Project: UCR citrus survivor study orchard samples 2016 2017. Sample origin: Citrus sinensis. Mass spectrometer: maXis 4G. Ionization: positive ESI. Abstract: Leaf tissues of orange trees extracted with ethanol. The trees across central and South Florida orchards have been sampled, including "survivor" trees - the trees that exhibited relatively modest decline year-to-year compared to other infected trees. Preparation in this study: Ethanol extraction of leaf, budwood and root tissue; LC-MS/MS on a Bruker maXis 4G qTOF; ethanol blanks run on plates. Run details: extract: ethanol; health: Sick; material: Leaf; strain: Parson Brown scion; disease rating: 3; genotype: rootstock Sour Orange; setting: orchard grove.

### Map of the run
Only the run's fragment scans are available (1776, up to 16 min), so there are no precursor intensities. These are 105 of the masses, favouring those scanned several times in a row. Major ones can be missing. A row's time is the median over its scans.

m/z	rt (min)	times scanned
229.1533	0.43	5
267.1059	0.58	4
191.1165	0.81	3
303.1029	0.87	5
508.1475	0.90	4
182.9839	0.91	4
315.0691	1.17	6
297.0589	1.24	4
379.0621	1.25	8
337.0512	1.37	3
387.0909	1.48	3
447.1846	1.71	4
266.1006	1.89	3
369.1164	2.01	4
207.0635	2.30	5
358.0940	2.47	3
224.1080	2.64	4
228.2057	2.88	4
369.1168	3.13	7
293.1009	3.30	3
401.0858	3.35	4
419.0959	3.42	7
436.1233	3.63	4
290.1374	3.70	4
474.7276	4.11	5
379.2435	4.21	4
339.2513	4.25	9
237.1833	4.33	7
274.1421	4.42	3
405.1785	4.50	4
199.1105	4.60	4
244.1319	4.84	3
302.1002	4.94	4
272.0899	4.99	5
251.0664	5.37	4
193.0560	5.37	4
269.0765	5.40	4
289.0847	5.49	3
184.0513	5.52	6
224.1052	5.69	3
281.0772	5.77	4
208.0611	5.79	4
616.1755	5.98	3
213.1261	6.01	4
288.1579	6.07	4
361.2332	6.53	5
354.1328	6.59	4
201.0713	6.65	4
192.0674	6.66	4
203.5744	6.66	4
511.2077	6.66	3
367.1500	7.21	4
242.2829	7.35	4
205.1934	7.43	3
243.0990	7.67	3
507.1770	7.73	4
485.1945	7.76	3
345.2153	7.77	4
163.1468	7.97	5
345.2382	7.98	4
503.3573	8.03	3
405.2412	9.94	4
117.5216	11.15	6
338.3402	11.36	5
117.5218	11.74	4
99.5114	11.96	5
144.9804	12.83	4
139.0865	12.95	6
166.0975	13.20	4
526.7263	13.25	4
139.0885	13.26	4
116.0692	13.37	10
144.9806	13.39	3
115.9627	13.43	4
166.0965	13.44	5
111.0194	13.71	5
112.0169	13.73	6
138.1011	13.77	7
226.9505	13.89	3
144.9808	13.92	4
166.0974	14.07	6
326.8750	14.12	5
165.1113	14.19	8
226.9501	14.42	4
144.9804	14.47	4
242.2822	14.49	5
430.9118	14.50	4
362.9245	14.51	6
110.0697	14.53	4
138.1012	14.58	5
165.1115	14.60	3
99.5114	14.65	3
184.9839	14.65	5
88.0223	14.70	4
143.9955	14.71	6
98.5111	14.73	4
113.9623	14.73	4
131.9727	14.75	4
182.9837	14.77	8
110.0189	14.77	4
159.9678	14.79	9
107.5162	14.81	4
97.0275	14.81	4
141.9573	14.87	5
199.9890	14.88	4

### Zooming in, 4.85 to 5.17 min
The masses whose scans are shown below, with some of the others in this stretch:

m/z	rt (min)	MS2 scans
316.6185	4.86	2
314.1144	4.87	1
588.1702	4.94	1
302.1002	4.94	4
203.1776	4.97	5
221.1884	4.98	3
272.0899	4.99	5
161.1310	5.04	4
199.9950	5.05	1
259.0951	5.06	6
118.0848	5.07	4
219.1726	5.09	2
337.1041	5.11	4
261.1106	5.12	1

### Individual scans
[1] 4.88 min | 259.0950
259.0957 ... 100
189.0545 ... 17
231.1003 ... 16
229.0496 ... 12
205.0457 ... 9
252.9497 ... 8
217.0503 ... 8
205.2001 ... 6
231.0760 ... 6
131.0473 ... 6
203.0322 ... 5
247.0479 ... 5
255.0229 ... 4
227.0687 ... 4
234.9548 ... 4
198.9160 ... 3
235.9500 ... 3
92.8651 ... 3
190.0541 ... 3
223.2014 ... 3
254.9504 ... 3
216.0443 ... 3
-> Tentative composition C15H15O4+.

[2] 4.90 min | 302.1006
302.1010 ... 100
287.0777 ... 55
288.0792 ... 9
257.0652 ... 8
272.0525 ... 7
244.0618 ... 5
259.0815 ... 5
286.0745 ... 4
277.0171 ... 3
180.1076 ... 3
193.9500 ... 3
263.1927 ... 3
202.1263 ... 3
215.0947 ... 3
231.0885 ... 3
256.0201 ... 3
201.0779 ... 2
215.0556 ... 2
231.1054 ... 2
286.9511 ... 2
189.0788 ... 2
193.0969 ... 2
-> C16H16NO5+; most likely C16H15NO5 as [M+H]+. No structure assigned.
Peak assignments:
- 257.0652 = C14H11NO4+•
- 272.0525 = C14H10NO5+ (C2H6 lost)
- 287.0777 = C15H13NO5+•
- 302.1010 = C16H16NO5+ precursor

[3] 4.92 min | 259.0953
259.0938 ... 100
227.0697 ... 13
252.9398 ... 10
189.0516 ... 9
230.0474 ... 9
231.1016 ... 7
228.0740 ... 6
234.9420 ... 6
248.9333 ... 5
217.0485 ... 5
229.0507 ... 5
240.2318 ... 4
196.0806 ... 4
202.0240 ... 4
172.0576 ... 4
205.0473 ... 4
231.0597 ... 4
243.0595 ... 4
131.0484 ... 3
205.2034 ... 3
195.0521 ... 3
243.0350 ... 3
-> Tentative composition C15H15O4+.

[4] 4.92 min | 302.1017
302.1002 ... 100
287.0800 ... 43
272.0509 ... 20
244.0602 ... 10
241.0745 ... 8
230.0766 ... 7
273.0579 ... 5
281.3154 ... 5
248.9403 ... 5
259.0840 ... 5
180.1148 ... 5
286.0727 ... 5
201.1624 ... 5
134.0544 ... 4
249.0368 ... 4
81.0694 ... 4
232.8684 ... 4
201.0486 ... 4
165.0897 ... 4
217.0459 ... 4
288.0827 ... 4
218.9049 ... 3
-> The ion is C16H16NO5+. A better scan would help confirm this.

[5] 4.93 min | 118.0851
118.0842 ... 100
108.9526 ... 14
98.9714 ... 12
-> Tentative composition C5H12NO2+. A better scan would help confirm this.

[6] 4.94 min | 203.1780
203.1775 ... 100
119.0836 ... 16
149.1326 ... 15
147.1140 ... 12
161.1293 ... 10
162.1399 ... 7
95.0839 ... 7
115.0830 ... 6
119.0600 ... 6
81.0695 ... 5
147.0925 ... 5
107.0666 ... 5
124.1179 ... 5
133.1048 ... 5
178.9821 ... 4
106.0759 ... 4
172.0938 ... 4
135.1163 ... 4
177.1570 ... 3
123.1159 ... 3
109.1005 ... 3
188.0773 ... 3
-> The ion is C15H23+.

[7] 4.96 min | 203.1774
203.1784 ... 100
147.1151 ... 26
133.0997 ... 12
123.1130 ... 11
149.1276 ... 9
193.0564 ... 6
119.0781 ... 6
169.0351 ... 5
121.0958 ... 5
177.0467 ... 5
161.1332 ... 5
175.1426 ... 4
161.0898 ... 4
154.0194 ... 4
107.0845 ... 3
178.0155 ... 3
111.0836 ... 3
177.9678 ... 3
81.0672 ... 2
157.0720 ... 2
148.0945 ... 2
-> The ion is C15H23+.

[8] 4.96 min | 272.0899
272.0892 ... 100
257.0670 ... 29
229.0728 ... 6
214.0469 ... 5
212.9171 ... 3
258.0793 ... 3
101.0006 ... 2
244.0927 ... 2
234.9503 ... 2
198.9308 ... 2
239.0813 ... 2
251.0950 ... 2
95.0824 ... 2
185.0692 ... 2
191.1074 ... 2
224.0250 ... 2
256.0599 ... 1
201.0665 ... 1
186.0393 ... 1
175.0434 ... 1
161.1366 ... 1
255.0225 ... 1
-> Tentative composition C15H14NO4+.
Peak assignments:
- 214.0469 = C12H8NO3+ (C3H6O lost)
- 257.0670 = C14H11NO4+•
- 272.0892 = C15H14NO4+ precursor

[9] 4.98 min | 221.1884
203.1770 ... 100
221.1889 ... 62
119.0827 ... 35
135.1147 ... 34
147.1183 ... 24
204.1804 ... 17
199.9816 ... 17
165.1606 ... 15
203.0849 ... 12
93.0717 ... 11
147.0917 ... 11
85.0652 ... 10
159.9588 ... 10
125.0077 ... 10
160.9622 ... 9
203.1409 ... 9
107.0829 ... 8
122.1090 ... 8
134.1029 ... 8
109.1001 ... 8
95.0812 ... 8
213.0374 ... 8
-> The ion is C15H25O+.

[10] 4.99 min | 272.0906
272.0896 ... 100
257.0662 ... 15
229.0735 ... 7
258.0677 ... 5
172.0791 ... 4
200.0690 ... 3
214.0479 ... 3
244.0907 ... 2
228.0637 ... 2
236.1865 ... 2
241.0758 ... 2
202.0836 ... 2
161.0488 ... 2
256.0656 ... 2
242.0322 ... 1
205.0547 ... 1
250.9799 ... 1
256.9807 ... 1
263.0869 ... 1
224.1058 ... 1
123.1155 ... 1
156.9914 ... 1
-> Tentative composition C15H14NO4+.

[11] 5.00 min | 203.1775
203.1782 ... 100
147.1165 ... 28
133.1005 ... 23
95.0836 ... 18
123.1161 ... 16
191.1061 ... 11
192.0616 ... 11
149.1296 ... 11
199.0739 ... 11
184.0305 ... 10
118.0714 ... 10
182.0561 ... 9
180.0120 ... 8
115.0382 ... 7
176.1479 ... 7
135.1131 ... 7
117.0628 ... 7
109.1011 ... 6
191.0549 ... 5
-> The ion is C15H23+. A better scan would help confirm this.

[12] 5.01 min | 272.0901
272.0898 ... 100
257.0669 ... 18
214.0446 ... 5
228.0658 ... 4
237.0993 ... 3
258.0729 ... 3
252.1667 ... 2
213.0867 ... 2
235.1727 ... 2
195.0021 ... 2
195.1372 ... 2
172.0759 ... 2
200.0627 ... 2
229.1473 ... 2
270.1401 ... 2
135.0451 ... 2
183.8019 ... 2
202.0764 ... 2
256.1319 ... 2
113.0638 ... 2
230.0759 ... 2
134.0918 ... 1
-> Tentative composition C15H14NO4+. A better scan would help confirm this.

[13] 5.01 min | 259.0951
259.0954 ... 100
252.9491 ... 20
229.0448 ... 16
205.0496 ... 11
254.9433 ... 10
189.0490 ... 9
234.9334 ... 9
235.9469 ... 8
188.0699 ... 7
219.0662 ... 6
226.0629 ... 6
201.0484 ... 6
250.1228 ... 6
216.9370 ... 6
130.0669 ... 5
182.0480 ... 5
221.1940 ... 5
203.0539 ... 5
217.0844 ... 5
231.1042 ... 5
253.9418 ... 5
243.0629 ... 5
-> Tentative composition C15H15O4+.

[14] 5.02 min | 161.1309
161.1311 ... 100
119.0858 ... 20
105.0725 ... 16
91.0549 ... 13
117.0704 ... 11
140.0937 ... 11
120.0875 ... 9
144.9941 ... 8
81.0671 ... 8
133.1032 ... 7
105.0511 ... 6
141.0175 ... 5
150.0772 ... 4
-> The ion is C12H17+. A better scan would help confirm this.

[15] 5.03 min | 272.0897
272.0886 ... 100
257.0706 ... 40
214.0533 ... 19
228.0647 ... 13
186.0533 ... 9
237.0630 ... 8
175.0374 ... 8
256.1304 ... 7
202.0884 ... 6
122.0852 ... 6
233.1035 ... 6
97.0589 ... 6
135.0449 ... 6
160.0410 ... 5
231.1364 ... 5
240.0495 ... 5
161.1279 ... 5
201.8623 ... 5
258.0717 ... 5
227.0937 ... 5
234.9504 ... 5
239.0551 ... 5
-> The ion is C15H14NO4+. A better scan would help confirm this.

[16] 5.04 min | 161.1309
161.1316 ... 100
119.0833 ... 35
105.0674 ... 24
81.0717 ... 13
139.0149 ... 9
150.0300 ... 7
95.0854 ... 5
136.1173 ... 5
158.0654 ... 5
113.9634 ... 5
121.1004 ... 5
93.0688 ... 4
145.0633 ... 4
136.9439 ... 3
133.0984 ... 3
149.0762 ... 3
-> The ion is C12H17+. A better scan would help confirm this.

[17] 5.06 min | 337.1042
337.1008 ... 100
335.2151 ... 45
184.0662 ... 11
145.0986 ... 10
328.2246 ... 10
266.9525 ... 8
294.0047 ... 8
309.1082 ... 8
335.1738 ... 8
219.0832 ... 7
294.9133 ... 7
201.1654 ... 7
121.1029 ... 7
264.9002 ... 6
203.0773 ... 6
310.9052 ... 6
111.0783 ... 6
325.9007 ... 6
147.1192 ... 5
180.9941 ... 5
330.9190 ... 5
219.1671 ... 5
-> Tentative composition C18H18NaO5+. This ion alone may not settle the call.

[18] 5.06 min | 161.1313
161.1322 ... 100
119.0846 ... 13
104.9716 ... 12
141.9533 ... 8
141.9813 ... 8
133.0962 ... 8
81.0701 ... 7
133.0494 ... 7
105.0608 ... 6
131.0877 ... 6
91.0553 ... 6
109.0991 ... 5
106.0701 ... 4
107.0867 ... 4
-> Tentative composition C12H17+.

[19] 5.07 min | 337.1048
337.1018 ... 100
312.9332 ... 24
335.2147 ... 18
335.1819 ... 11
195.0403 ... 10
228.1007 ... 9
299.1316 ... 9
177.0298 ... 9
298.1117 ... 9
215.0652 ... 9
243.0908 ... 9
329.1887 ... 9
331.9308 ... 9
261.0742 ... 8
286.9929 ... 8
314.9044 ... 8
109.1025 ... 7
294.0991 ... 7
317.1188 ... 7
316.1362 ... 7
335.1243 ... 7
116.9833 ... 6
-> Mass differences fit HNCO to 294.0991.

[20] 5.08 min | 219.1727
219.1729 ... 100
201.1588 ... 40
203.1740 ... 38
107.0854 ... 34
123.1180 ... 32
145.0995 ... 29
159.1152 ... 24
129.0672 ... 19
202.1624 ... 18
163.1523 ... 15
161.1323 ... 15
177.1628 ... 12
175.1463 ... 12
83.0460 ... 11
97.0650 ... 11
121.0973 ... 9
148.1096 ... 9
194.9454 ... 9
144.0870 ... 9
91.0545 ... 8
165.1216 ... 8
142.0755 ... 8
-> The ion is C15H23O+.

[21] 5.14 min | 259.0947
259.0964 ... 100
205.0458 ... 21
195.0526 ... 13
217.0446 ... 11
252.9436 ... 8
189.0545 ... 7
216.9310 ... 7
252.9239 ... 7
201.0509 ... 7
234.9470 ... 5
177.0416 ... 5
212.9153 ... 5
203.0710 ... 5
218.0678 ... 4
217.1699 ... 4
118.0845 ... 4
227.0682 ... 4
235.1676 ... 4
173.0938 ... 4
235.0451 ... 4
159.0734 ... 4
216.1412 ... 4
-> Mass differences fit CH4O to 227.0682, C3H2O3 to 173.0938. By mass alone: 118.0845 C5H12NO2+.

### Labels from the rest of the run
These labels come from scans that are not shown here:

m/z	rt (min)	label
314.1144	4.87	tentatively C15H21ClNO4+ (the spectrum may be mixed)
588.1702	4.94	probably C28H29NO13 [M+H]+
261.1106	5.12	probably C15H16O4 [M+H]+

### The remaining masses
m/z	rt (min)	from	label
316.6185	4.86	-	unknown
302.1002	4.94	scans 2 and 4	probably C16H15NO5 [M+H]+
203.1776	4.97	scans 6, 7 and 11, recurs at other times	probably C15H23+ (perhaps background, or a peak's tail)
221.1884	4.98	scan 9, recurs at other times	probably C15H25O+ (perhaps background, or a peak's tail)
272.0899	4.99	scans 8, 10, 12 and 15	tentatively C15H14NO4+
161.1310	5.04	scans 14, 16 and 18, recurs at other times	probably C12H17+ (perhaps background, or a peak's tail)
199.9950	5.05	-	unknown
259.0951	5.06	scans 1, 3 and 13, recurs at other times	tentatively C15H15O4+ (perhaps background, or a peak's tail)
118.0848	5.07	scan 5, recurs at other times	tentatively C5H12NO2+ (perhaps background, or a peak's tail)
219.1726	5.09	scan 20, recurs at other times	probably C15H23O+ (perhaps background, or a peak's tail)
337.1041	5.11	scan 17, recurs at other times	tentatively C18H18NaO5+ (perhaps background, or a peak's tail)